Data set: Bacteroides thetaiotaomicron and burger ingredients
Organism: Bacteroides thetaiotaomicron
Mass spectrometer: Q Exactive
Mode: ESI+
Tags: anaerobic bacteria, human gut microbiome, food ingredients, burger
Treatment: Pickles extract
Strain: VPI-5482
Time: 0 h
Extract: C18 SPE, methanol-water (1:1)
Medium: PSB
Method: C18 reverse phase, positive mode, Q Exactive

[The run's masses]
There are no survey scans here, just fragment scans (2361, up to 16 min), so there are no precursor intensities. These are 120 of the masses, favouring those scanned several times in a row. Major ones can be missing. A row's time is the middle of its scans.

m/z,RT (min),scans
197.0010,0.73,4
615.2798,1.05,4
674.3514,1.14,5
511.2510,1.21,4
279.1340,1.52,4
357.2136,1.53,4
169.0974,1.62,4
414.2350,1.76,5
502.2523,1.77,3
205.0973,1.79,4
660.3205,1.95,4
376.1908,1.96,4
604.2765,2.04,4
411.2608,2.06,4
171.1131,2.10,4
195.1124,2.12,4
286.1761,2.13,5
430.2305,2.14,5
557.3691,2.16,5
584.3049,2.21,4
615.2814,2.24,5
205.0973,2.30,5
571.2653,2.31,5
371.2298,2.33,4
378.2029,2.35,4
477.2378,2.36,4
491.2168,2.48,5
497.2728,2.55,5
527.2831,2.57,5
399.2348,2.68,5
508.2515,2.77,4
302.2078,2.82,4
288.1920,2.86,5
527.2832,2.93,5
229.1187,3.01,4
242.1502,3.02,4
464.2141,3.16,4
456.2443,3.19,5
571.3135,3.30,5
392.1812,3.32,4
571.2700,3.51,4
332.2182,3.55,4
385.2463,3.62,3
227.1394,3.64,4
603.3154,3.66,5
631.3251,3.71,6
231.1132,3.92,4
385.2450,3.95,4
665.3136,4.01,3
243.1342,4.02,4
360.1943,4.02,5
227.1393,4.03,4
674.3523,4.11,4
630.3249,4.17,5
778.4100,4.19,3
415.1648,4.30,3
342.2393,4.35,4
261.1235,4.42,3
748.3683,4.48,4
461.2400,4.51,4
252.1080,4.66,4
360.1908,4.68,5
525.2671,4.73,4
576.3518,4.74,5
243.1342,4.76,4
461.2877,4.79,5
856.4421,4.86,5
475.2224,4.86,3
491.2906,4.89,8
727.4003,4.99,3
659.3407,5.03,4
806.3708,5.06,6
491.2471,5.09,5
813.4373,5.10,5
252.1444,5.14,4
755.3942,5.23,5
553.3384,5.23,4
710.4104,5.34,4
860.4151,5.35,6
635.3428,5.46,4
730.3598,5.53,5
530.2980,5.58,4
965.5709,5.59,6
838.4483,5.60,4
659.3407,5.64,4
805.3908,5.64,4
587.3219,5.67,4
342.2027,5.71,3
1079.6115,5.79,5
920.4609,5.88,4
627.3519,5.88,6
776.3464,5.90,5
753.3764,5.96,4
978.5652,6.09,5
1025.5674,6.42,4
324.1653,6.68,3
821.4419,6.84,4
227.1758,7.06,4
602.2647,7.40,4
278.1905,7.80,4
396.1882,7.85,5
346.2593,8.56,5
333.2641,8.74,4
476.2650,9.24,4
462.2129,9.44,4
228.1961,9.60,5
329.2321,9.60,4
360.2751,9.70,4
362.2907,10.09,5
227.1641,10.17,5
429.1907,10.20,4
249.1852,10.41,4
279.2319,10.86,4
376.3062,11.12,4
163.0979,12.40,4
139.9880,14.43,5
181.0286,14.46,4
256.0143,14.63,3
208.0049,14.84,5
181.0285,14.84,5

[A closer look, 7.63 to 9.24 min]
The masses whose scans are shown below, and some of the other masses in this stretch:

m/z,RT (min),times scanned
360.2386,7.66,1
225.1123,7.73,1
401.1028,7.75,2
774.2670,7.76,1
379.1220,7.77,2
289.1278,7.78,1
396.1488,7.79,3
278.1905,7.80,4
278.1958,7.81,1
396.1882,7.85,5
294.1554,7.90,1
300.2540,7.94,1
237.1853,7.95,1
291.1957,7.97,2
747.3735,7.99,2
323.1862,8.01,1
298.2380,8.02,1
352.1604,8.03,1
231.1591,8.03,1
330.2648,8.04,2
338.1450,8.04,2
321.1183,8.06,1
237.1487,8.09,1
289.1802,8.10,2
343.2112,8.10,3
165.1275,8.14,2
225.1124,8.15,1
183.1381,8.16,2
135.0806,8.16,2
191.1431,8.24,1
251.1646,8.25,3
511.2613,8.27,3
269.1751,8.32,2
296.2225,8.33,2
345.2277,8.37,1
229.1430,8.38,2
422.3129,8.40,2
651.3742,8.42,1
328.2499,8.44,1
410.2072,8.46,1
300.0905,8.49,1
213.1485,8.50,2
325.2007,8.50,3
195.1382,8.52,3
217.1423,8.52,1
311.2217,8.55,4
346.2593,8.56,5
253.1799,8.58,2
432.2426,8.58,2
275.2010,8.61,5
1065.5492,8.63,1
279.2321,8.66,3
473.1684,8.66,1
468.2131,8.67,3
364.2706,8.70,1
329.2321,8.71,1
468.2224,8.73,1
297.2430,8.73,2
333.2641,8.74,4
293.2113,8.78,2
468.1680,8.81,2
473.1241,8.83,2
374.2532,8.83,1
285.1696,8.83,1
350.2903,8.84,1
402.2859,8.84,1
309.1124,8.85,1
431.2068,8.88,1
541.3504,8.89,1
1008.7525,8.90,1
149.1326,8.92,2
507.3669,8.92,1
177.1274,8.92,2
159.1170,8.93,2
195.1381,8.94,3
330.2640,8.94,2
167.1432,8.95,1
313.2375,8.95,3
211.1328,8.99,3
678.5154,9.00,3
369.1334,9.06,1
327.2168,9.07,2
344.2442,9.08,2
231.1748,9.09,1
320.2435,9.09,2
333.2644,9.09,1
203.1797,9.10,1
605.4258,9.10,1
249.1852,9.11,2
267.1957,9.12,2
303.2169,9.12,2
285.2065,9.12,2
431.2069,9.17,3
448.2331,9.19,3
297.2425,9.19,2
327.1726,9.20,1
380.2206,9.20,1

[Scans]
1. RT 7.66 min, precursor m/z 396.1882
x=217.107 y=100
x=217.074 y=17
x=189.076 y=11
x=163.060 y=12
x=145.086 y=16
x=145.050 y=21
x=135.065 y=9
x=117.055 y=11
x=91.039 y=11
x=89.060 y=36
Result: Low-mass fragments fit 163.060 C6H11O5+, 145.086 C7H13O3+, 145.050 C6H9O4+, 135.065 C5H11O4+, 117.055 C5H9O3+, 91.039 C3H7O3+, 89.060 C4H9O2+. Often a marker: 89.060 (polyethylene glycol unit); isomers are possible. Formula: undetermined. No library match.

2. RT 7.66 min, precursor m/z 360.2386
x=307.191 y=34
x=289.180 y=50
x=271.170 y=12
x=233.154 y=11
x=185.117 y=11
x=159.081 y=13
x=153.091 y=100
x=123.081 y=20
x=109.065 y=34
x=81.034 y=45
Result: Ion C18H34NO6+, likely [M+NH4]+ of C18H30O6; structure open. Estimated probability 0.99.
Peaks: m/z 307.191 C18H27O4+; m/z 289.180 C18H25O3+; m/z 271.170 C18H23O2+; m/z 233.154 C15H21O2+; m/z 185.117 C10H17O3+; m/z 159.081 C11H11O+; m/z 153.091 C9H13O2+; m/z 123.081 C8H11O+; m/z 109.065 C7H9O+; m/z 81.034 C5H5O+

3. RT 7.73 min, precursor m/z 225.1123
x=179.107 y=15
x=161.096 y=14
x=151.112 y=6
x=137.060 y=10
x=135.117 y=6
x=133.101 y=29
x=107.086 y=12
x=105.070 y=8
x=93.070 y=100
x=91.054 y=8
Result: Composition C12H17O4+; not identified further. Estimated probability 1.00.
Peaks: m/z 179.107 C11H15O2+; m/z 161.096 C11H13O+; m/z 151.112 C10H15O+; m/z 137.060 C8H9O2+; m/z 135.117 C10H15+; m/z 133.101 C10H13+; m/z 107.086 C8H11+; m/z 105.070 C8H9+; m/z 93.070 C7H9+; m/z 91.054 C7H7+

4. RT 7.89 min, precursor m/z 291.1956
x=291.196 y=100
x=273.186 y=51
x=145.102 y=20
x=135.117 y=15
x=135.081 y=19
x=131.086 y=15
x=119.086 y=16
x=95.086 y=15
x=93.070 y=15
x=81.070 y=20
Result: Composition C18H27O3+; not identified further. Estimated probability 1.00.
Peaks: m/z 291.196 precursor; m/z 273.186 C18H25O2+; m/z 145.102 C11H13+; m/z 135.117 C10H15+; m/z 135.081 C9H11O+; m/z 131.086 C10H11+; m/z 119.086 C9H11+; m/z 95.086 C7H11+; m/z 93.070 C7H9+; m/z 81.070 C6H9+

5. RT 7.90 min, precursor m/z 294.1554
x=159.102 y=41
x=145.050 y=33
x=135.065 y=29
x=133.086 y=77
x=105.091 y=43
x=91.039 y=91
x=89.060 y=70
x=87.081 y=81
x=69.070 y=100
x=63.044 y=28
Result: Best ion formula, uncertain: C12H24NO7+. Estimated probability 0.57.
Peaks: m/z 159.102 C8H15O3+; m/z 145.050 C6H9O4+; m/z 135.065 C5H11O4+; m/z 133.086 C6H13O3+; m/z 105.091 C5H13O2+; m/z 91.039 C3H7O3+; m/z 89.060 C4H9O2+; m/z 87.081 C5H11O+; m/z 69.070 C5H9+; m/z 63.044 C2H7O2+

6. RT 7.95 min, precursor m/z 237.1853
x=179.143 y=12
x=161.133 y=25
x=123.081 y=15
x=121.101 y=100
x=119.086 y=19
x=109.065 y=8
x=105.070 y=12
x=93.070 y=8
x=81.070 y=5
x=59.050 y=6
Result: Composition C15H25O2+; not identified further. Estimated probability 1.00.
Peaks: m/z 179.143 C12H19O+; m/z 161.133 C12H17+; m/z 123.081 C8H11O+; m/z 121.101 C9H13+; m/z 119.086 C9H11+; m/z 109.065 C7H9O+; m/z 105.070 C8H9+; m/z 93.070 C7H9+; m/z 81.070 C6H9+; m/z 59.050 C3H7O+

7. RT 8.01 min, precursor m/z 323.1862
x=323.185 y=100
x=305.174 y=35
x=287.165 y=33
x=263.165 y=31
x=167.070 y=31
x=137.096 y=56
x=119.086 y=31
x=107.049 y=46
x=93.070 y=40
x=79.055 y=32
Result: Composition C18H27O5+; not identified further. Estimated probability 1.00.
Peaks: m/z 323.185 precursor; m/z 287.165 C18H23O3+; m/z 263.165 C16H23O3+; m/z 167.070 C9H11O3+; m/z 137.096 C9H13O+; m/z 119.086 C9H11+; m/z 107.049 C7H7O+; m/z 93.070 C7H9+; m/z 79.055 C6H7+

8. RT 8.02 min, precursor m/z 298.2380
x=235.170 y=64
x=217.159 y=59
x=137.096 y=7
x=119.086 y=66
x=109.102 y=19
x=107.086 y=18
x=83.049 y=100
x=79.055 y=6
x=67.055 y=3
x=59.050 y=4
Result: Ion C17H32NO3+, likely [M+NH4]+ of C17H28O3; structure open. Estimated probability 0.72.
Peaks: m/z 235.170 C15H23O2+; m/z 217.159 C15H21O+; m/z 137.096 C9H13O+; m/z 119.086 C9H11+; m/z 109.102 C8H13+; m/z 107.086 C8H11+; m/z 83.049 C5H7O+; m/z 79.055 C6H7+; m/z 59.050 C3H7O+

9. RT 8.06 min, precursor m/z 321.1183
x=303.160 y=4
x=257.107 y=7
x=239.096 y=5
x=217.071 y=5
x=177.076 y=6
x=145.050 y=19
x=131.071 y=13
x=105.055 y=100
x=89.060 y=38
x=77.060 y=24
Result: Best ion formula, uncertain: C13H21O9+. Estimated probability 0.57.
Peaks: m/z 217.071 C9H13O6+; m/z 177.076 C7H13O5+; m/z 145.050 C6H9O4+; m/z 131.071 C6H11O3+; m/z 105.055 C4H9O3+; m/z 89.060 C4H9O2+; m/z 77.060 C3H9O2+
Ranked candidates for C13H20O9 [M+H]+: 0.13 COC(=O)C(C)OC(=O)C(C)OC(=O)C(C)OC(=O)C(C)O (in silico); 0.87 none of these

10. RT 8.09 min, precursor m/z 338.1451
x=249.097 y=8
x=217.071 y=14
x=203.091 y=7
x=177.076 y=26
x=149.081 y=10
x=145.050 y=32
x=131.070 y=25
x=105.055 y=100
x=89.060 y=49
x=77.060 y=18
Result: Ion C13H24NO9+, likely [M+NH4]+ of C13H20O9; structure open. Estimated probability 0.72.
Peaks: m/z 249.097 C10H17O7+; m/z 217.071 C9H13O6+; m/z 203.091 C9H15O5+; m/z 177.076 C7H13O5+; m/z 149.081 C6H13O4+; m/z 145.050 C6H9O4+; m/z 131.070 C6H11O3+; m/z 105.055 C4H9O3+; m/z 89.060 C4H9O2+; m/z 77.060 C3H9O2+
Ranked candidates for C13H20O9 [M+NH4]+: 0.18 COC(C)C(=O)OC(C)C(=O)OC(C)C(=O)OC(C)C(=O)O; 0.13 COC(=O)C(C)OC(=O)C(C)OC(=O)C(C)OC(=O)C(C)O (in silico); 0.69 none of these

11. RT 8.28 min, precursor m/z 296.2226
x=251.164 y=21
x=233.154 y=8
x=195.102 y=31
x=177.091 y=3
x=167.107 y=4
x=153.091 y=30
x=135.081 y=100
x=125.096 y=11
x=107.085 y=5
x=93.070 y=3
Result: Best ion formula, uncertain: C17H30NO3+. Estimated probability 0.66.
Peaks: m/z 251.164 C15H23O3+; m/z 233.154 C15H21O2+; m/z 195.102 C11H15O3+; m/z 153.091 C9H13O2+; m/z 135.081 C9H11O+; m/z 125.096 C8H13O+; m/z 107.085 C8H11+

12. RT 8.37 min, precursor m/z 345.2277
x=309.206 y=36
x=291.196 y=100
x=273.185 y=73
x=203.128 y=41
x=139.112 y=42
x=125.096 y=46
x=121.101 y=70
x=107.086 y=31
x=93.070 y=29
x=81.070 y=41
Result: Ion C18H33O6+, likely [M+H]+ of C18H32O6; structure open. Estimated probability 0.97.
Peaks: m/z 309.206 C18H29O4+; m/z 291.196 C18H27O3+; m/z 273.185 C18H25O2+; m/z 203.128 C10H19O4+; m/z 139.112 C9H15O+; m/z 125.096 C8H13O+; m/z 121.101 C9H13+; m/z 107.086 C8H11+; m/z 93.070 C7H9+; m/z 81.070 C6H9+
Ranked candidates for C18H32O6 [M+H]+: 0.13 delta14-9-PhytoF, CCC(O)C=CC(O)C1CC(O)C(CCCCCCCC(=O)O)O1; 0.08 FA 18:2+4O, CCC(O)C1CC(O)C(C=CC(O)CCCCCCCC(=O)O)O1; 0.06 delta10-13-PhytoF, CCC1OC(C(O)C=CC(O)CCCCCCCC(=O)O)CC1O; 0.04 delta14-10-PhytoF, CCC(O)C=CC1OC(C(O)CCCCCCCC(=O)O)CC1O; 0.69 none of these

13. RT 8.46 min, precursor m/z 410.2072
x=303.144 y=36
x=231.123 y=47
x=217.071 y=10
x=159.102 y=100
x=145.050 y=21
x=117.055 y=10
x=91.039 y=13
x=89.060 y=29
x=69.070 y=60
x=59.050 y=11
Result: Low-mass fragments fit 159.102 C8H15O3+, 145.050 C6H9O4+, 117.055 C5H9O3+, 91.039 C3H7O3+, 89.060 C4H9O2+, 69.070 C5H9+, 59.050 C3H7O+. Often a marker: 89.060 (polyethylene glycol unit); isomers are possible. Formula: undetermined. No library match.

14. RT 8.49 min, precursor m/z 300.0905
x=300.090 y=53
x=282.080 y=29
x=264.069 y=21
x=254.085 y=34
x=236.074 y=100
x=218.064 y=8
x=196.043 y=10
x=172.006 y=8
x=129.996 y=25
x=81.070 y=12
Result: Ion C13H18NO5S+, likely [M+H]+ of C13H17NO5S; structure open. Estimated probability 0.94.
Peaks: m/z 300.090 precursor; m/z 282.080 C13H16NO4S+; m/z 264.069 C13H14NO3S+; m/z 254.085 C12H16NO3S+; m/z 236.074 C12H14NO2S+; m/z 218.064 C12H12NOS+; m/z 196.043 C9H10NO2S+; m/z 172.006 C6H6NO3S+; m/z 129.996 C4H4NO2S+; m/z 81.070 C6H9+

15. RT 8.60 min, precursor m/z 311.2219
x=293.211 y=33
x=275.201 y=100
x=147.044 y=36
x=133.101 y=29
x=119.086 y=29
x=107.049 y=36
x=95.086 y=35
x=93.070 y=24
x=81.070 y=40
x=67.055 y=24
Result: Composition C18H31O4+; not identified further. Estimated probability 1.00.
Peaks: m/z 293.211 C18H29O3+; m/z 275.201 C18H27O2+; m/z 147.044 C9H7O2+; m/z 133.101 C10H13+; m/z 119.086 C9H11+; m/z 107.049 C7H7O+; m/z 95.086 C7H11+; m/z 93.070 C7H9+; m/z 81.070 C6H9+; m/z 67.055 C5H7+

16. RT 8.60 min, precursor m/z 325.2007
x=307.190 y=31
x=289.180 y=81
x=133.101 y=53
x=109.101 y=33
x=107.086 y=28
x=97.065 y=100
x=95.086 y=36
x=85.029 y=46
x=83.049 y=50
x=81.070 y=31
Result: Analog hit: FA 18:2;O3 | [M+H-2H2O]+ | delta +31.9898 | +O2. Ion formula C18H29O5+. The formula is firmer than the structure.
Peaks: m/z 289.180 C18H25O3+; m/z 133.101 C10H13+; m/z 109.101 C8H13+; m/z 107.086 C8H11+; m/z 97.065 C6H9O+; m/z 95.086 C7H11+; m/z 81.070 C6H9+

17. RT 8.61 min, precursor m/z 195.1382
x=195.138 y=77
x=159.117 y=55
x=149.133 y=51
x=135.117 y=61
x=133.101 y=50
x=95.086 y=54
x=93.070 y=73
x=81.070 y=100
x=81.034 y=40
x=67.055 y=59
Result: Composition C12H19O2+; not identified further. Estimated probability 1.00.
Peaks: m/z 195.138 precursor; m/z 159.117 C12H15+; m/z 149.133 C11H17+; m/z 135.117 C10H15+; m/z 133.101 C10H13+; m/z 95.086 C7H11+; m/z 93.070 C7H9+; m/z 81.070 C6H9+; m/z 81.034 C5H5O+; m/z 67.055 C5H7+

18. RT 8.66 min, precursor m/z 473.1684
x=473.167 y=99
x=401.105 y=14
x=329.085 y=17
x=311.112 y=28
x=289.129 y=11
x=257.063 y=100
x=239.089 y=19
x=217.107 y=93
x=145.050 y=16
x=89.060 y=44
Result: Low-mass fragments fit 145.050 C6H9O4+, 89.060 C4H9O2+. Often a marker: 89.060 (polyethylene glycol unit); isomers are possible. Formula: undetermined. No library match.

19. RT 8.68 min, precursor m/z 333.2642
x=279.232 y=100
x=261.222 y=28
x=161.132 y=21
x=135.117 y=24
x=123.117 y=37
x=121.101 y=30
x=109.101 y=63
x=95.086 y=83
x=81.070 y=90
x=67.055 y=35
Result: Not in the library, but it fragments like 13,14-dihydro Prostaglandin F1-alpha (CCCCCC(O)CCC1C(O)CC(O)C1CCCCCCC(=O)O) offset by -26.0157 = -C2H2. So [M+H]+ of C18H36O5. Likely change: C2H2 fewer. The link is tentative.
Peaks: m/z 279.232 C18H31O2+; m/z 261.222 C18H29O+; m/z 161.132 C12H17+; m/z 135.117 C10H15+; m/z 123.117 C9H15+; m/z 121.101 C9H13+; m/z 109.101 C8H13+; m/z 95.086 C7H11+; m/z 81.070 C6H9+; m/z 67.055 C5H7+

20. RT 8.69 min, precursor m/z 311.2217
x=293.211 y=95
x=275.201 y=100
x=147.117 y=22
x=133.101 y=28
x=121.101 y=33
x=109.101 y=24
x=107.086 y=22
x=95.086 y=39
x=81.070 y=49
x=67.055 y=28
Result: Composition C18H31O4+; not identified further. Estimated probability 1.00. Class: Fatty Acyls.
Peaks: m/z 293.211 C18H29O3+; m/z 275.201 C18H27O2+; m/z 147.117 C11H15+; m/z 133.101 C10H13+; m/z 121.101 C9H13+; m/z 109.101 C8H13+; m/z 107.086 C8H11+; m/z 95.086 C7H11+; m/z 81.070 C6H9+; m/z 67.055 C5H7+

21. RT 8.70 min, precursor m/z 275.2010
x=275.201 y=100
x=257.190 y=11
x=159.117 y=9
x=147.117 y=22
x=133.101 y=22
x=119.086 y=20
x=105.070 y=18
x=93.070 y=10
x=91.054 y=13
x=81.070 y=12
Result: Composition C18H27O2+; not identified further. Estimated probability 1.00.
Peaks: m/z 275.201 precursor; m/z 257.190 C18H25O+; m/z 159.117 C12H15+; m/z 147.117 C11H15+; m/z 133.101 C10H13+; m/z 119.086 C9H11+; m/z 105.070 C8H9+; m/z 93.070 C7H9+; m/z 91.054 C7H7+; m/z 81.070 C6H9+

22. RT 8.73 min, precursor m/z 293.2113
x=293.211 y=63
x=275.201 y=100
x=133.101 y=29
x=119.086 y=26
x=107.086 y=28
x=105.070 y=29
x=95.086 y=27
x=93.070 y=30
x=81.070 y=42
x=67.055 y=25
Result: Composition C18H29O3+; not identified further. Estimated probability 1.00.
Peaks: m/z 293.211 precursor; m/z 275.201 C18H27O2+; m/z 133.101 C10H13+; m/z 119.086 C9H11+; m/z 107.086 C8H11+; m/z 105.070 C8H9+; m/z 95.086 C7H11+; m/z 93.070 C7H9+; m/z 81.070 C6H9+; m/z 67.055 C5H7+

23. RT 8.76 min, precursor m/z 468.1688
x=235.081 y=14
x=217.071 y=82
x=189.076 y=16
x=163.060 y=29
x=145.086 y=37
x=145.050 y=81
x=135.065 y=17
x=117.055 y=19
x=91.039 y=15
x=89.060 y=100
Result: Formula candidates: C22H30NO8S+ 0.79. Under C22H30NO8S+: fragments: 235.081 C9H15O7+, 217.071 C9H13O6+, 189.076 C8H13O5+, 163.060 C6H11O5+, 145.086 C7H13O3+, 145.050 C6H9O4+, 135.065 C5H11O4+, 117.055 C5H9O3+, 91.039 C3H7O3+, 89.060 C4H9O2+. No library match.

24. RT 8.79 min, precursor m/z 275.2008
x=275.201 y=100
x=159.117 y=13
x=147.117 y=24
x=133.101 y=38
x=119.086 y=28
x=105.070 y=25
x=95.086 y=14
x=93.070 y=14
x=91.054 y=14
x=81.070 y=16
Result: Composition C18H27O2+; not identified further. Estimated probability 1.00.
Peaks: m/z 275.201 precursor; m/z 159.117 C12H15+; m/z 147.117 C11H15+; m/z 133.101 C10H13+; m/z 119.086 C9H11+; m/z 105.070 C8H9+; m/z 95.086 C7H11+; m/z 93.070 C7H9+; m/z 91.054 C7H7+; m/z 81.070 C6H9+

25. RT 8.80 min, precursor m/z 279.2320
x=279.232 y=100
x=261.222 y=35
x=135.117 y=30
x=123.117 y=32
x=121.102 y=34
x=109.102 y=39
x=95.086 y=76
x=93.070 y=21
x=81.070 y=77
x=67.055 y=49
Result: Level 4: C18H31O2+.
Peaks: m/z 279.232 precursor; m/z 261.222 C18H29O+; m/z 135.117 C10H15+; m/z 123.117 C9H15+; m/z 121.102 C9H13+; m/z 109.102 C8H13+; m/z 95.086 C7H11+; m/z 93.070 C7H9+; m/z 81.070 C6H9+; m/z 67.055 C5H7+

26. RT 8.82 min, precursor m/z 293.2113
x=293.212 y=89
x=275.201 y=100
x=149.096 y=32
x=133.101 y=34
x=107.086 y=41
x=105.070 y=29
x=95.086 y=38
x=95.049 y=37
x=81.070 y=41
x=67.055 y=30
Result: Composition C18H29O3+; not identified further. Estimated probability 1.00. Class: Fatty Acyls.
Peaks: m/z 293.212 precursor; m/z 275.201 C18H27O2+; m/z 149.096 C10H13O+; m/z 133.101 C10H13+; m/z 107.086 C8H11+; m/z 105.070 C8H9+; m/z 95.086 C7H11+; m/z 95.049 C6H7O+; m/z 81.070 C6H9+; m/z 67.055 C5H7+

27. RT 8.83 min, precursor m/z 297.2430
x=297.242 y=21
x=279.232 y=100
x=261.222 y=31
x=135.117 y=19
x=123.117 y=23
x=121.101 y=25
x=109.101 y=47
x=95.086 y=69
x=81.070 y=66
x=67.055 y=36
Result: Appears at about the same time as scan 19, and the two masses fit one molecule, C18H36O5, as [M+H]+ there and [M+H-2H2O]+ here. That would make the ion C18H33O3+.
Peaks: m/z 297.242 precursor; m/z 279.232 C18H31O2+; m/z 261.222 C18H29O+; m/z 135.117 C10H15+; m/z 123.117 C9H15+; m/z 121.101 C9H13+; m/z 109.101 C8H13+; m/z 95.086 C7H11+; m/z 81.070 C6H9+; m/z 67.055 C5H7+

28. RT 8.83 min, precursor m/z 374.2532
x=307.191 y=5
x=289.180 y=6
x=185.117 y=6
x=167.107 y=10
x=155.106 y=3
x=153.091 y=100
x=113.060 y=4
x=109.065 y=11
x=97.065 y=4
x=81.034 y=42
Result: Best ion formula, uncertain: C19H36NO6+. This spectrum alone may not be enough to confirm it. Estimated probability 0.50.
Peaks: m/z 307.191 C18H27O4+; m/z 289.180 C18H25O3+; m/z 185.117 C10H17O3+; m/z 167.107 C10H15O2+; m/z 153.091 C9H13O2+; m/z 109.065 C7H9O+; m/z 97.065 C6H9O+; m/z 81.034 C5H5O+

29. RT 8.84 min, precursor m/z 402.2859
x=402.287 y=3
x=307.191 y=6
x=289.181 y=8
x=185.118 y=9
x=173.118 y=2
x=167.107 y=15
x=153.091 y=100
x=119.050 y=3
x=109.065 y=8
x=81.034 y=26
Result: Formula candidates: C21H40NO6+ 0.78. Under C21H40NO6+: peaks explained: 307.191 C18H27O4+, 289.181 C18H25O3+, 185.118 C10H17O3+, 167.107 C10H15O2+, 153.091 C9H13O2+, 109.065 C7H9O+, 81.034 C5H5O+. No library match.

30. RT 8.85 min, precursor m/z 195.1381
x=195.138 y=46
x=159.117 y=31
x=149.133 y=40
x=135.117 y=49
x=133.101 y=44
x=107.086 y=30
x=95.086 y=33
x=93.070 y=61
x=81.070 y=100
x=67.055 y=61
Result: Composition C12H19O2+; not identified further. Estimated probability 1.00.
Peaks: m/z 195.138 precursor; m/z 159.117 C12H15+; m/z 149.133 C11H17+; m/z 135.117 C10H15+; m/z 133.101 C10H13+; m/z 107.086 C8H11+; m/z 95.086 C7H11+; m/z 93.070 C7H9+; m/z 81.070 C6H9+; m/z 67.055 C5H7+

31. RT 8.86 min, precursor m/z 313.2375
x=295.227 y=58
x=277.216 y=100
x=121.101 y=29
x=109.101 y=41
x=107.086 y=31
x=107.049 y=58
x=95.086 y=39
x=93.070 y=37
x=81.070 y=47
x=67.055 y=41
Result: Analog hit: FA 18:2;O3 | [M+H-H2O]+ | delta +2.0157 | +H2. That gives C18H33O4+. Likely change: two more hydrogens (a reduced form). The link is tentative.
Peaks: m/z 295.227 C18H31O3+; m/z 277.216 C18H29O2+; m/z 121.101 C9H13+; m/z 109.101 C8H13+; m/z 107.086 C8H11+; m/z 95.086 C7H11+; m/z 93.070 C7H9+; m/z 81.070 C6H9+; m/z 67.055 C5H7+

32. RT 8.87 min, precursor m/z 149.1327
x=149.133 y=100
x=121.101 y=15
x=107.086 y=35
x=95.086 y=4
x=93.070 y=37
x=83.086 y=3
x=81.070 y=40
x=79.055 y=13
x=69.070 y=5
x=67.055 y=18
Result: Composition C11H17+; not identified further. Estimated probability 1.00.
Peaks: m/z 149.133 precursor; m/z 121.101 C9H13+; m/z 107.086 C8H11+; m/z 95.086 C7H11+; m/z 93.070 C7H9+; m/z 83.086 C6H11+; m/z 81.070 C6H9+; m/z 79.055 C6H7+; m/z 69.070 C5H9+; m/z 67.055 C5H7+

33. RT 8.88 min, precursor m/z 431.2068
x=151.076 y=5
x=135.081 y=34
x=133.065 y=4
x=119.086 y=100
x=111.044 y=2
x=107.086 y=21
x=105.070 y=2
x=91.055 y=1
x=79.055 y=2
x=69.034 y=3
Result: Best ion formula, uncertain: C24H31O7+. Estimated probability 0.63.
Peaks: m/z 151.076 C9H11O2+; m/z 135.081 C9H11O+; m/z 133.065 C9H9O+; m/z 119.086 C9H11+; m/z 107.086 C8H11+

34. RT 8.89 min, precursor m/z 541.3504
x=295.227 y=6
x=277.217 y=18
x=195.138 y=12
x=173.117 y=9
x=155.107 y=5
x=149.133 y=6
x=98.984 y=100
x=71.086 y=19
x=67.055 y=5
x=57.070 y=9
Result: Low-mass fragments fit 173.117 C9H17O3+, 155.107 C9H15O2+, 149.133 C11H17+, 71.086 C5H11+, 67.055 C5H7+, 57.070 C4H9+. Formula candidates: C26H54O9P+ 0.35; C31H50NaO6+ 0.10. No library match.

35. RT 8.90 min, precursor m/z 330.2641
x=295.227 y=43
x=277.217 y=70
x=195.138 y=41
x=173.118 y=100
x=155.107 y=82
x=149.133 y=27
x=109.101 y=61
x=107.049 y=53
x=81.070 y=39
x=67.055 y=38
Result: Composition C18H36NO4+; not identified further. Estimated probability 1.00.
Peaks: m/z 295.227 C18H31O3+; m/z 277.217 C18H29O2+; m/z 173.118 C9H17O3+; m/z 155.107 C9H15O2+; m/z 149.133 C11H17+; m/z 109.101 C8H13+; m/z 107.049 C7H7O+; m/z 81.070 C6H9+; m/z 67.055 C5H7+

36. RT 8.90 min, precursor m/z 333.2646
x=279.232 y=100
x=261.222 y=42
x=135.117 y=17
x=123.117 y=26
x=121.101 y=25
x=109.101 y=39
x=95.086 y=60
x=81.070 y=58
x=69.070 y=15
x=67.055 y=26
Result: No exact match. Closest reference: 13,14-dihydro Prostaglandin F1-alpha, CCCCCC(O)CCC1C(O)CC(O)C1CCCCCCC(=O)O ([M+H]+ 359.2792), shifted by -26.0157 (-C2H2). So [M+H]+ of C18H36O5. Probably C2H2 fewer; the site is not known. The formula is firmer than the structure.
Peaks: m/z 279.232 C18H31O2+; m/z 261.222 C18H29O+; m/z 135.117 C10H15+; m/z 123.117 C9H15+; m/z 121.101 C9H13+; m/z 109.101 C8H13+; m/z 95.086 C7H11+; m/z 81.070 C6H9+; m/z 69.070 C5H9+; m/z 67.055 C5H7+

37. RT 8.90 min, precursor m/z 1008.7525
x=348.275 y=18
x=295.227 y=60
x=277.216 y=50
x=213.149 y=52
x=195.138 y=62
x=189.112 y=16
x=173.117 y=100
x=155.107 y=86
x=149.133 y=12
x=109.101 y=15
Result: Low-mass fragments fit 173.117 C9H17O3+, 155.107 C9H15O2+, 149.133 C11H17+, 109.101 C8H13+. Formula: undetermined. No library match.

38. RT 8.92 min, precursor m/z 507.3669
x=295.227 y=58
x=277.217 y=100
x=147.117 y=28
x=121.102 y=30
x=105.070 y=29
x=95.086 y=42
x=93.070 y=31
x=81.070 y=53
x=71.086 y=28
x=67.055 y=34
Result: Ion C30H51O6+, likely [M+H]+ of C30H50O6; structure open. Estimated probability 0.72.
Peaks: m/z 295.227 C18H31O3+; m/z 277.217 C18H29O2+; m/z 147.117 C11H15+; m/z 121.102 C9H13+; m/z 105.070 C8H9+; m/z 95.086 C7H11+; m/z 93.070 C7H9+; m/z 81.070 C6H9+; m/z 71.086 C5H11+; m/z 67.055 C5H7+

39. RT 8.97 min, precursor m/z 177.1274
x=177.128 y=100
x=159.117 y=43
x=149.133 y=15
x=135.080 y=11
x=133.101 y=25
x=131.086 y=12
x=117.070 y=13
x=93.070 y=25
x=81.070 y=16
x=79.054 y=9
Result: Composition C12H17O+; not identified further. Estimated probability 1.00.
Peaks: m/z 177.128 precursor; m/z 159.117 C12H15+; m/z 149.133 C11H17+; m/z 135.080 C9H11O+; m/z 133.101 C10H13+; m/z 131.086 C10H11+; m/z 117.070 C9H9+; m/z 93.070 C7H9+; m/z 81.070 C6H9+; m/z 79.054 C6H7+

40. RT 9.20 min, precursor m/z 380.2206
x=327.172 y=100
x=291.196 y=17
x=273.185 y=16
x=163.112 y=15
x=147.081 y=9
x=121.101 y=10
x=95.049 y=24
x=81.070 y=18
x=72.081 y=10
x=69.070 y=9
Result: Low-mass fragments fit 163.112 C11H15O+, 121.101 C9H13+, 95.049 C6H7O+, 81.070 C6H9+, 72.081 C4H10N+, 69.070 C5H9+. Formula: undetermined. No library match.

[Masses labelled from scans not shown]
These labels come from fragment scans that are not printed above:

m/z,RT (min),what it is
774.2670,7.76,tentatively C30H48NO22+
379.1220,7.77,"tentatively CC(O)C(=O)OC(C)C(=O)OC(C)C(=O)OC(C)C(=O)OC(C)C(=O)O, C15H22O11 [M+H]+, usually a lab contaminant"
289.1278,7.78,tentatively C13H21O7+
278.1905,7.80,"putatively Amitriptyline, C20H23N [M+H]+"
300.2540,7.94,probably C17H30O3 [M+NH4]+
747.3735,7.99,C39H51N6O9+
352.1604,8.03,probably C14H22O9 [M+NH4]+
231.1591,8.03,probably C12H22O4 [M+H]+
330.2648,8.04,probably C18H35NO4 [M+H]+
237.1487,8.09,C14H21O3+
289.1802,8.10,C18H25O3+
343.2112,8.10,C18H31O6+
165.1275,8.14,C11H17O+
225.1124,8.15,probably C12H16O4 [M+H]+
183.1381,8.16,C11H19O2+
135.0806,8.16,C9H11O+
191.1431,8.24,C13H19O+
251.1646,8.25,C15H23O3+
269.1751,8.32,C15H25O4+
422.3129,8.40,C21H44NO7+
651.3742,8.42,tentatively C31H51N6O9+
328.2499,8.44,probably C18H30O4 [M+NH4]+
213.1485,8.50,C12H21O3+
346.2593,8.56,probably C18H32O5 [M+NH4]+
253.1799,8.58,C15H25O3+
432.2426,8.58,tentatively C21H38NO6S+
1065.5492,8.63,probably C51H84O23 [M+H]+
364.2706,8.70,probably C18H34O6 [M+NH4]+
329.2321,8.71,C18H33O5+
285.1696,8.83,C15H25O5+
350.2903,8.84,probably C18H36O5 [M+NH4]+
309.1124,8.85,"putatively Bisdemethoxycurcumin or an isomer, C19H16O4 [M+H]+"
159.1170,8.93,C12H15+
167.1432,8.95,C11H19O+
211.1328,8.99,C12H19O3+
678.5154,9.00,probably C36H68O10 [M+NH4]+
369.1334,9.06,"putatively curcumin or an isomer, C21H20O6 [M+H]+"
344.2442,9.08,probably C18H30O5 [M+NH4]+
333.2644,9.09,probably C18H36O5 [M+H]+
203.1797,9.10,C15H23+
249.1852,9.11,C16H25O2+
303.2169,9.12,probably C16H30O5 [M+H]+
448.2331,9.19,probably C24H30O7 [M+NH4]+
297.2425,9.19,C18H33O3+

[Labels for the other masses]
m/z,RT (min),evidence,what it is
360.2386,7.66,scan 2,probably C18H30O6 [M+NH4]+
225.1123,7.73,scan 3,C12H17O4+
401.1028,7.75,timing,"probably [M+Na]+ of the molecule that gives 379.1220 (C15H22O11), usually a lab contaminant"
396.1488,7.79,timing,"probably [M+NH4]+ of the molecule that gives 379.1220 (C15H22O11), usually a lab contaminant"
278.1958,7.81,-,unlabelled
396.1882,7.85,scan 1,unlabelled
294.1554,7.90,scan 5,tentatively C12H24NO7+
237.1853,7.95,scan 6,C15H25O2+
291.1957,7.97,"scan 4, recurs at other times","C18H27O3+ (perhaps background, or a peak's tail)"
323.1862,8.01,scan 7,C18H27O5+
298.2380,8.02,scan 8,probably C17H28O3 [M+NH4]+
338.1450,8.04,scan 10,probably C13H20O9 [M+NH4]+
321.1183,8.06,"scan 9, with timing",probably [M+H]+ of the molecule that gives 338.1450 (C13H20O9)
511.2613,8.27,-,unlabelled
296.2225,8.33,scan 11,tentatively C17H30NO3+
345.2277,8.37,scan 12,probably C18H32O6 [M+H]+
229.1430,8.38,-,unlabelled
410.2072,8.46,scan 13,unlabelled
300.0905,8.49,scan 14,probably C13H17NO5S [M+H]+
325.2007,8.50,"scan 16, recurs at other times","C18H29O5+ (perhaps background, or a peak's tail)"
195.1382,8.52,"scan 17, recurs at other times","C12H19O2+ (perhaps background, or a peak's tail)"
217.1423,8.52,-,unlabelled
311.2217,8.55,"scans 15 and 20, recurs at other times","C18H31O4+ (perhaps background, or a peak's tail)"
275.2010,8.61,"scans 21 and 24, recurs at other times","C18H27O2+ (perhaps background, or a peak's tail)"
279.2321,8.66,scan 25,C18H31O2+
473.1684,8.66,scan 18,unlabelled
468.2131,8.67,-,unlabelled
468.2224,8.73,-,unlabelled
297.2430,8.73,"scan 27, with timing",probably [M+H-2H2O]+ of the molecule that gives 333.2641 (C18H36O5)
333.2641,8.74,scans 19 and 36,probably C18H36O5 [M+H]+
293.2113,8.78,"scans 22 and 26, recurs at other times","C18H29O3+ (perhaps background, or a peak's tail)"
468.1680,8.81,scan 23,unlabelled
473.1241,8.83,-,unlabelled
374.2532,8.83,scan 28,tentatively C19H36NO6+
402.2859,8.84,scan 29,unlabelled
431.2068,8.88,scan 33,tentatively C24H31O7+
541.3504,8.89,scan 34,unlabelled
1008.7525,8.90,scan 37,unlabelled
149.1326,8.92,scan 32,C11H17+
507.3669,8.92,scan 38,probably C30H50O6 [M+H]+
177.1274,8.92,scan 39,C12H17O+
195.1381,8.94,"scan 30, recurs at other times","C12H19O2+ (perhaps background, or a peak's tail)"
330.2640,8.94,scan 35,C18H36NO4+
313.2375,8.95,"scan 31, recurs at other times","C18H33O4+ (perhaps background, or a peak's tail)"
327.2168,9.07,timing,probably [M+H]+ of the molecule that gives 344.2442 (C18H30O5)
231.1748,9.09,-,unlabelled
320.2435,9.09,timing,probably [M+NH4]+ of the molecule that gives 303.2169 (C16H30O5)
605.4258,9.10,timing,probably [2M+H]+ of the molecule that gives 303.2169 (C16H30O5)
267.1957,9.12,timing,probably [M+H-2H2O]+ of the molecule that gives 303.2169 (C16H30O5)
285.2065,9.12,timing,probably [M+H-H2O]+ of the molecule that gives 303.2169 (C16H30O5)
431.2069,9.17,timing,probably [M+H]+ of the molecule that gives 448.2331 (C24H30O7)
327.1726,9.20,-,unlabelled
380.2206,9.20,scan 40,unlabelled

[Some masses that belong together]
- At 7.77 min, 3 masses probably come from one molecule, tentatively CC(O)C(=O)OC(C)C(=O)OC(C)C(=O)OC(C)C(=O)OC(C)C(=O)O (C15H22O11), usually a lab contaminant: 379.1220 [M+H]+, 401.1028 [M+Na]+ and 396.1488 [M+NH4]+.
- At 8.04 min, 2 masses probably come from one molecule, C13H20O9: 338.1450 [M+NH4]+ and 321.1183 [M+H]+.
- At 8.74 min, 2 masses probably come from one molecule, C18H36O5: 333.2641 [M+H]+ and 297.2430 [M+H-2H2O]+.
- At 9.08 min, 2 masses probably come from one molecule, C18H30O5: 344.2442 [M+NH4]+ and 327.2168 [M+H]+.
- At 9.12 min, 5 masses probably come from one molecule, C16H30O5: 303.2169 [M+H]+, 320.2435 [M+NH4]+, 285.2065 [M+H-H2O]+, 267.1957 [M+H-2H2O]+ and 605.4258 [2M+H]+.
- At 9.19 min, 2 masses probably come from one molecule, C24H30O7: 448.2331 [M+NH4]+ and 431.2069 [M+H]+.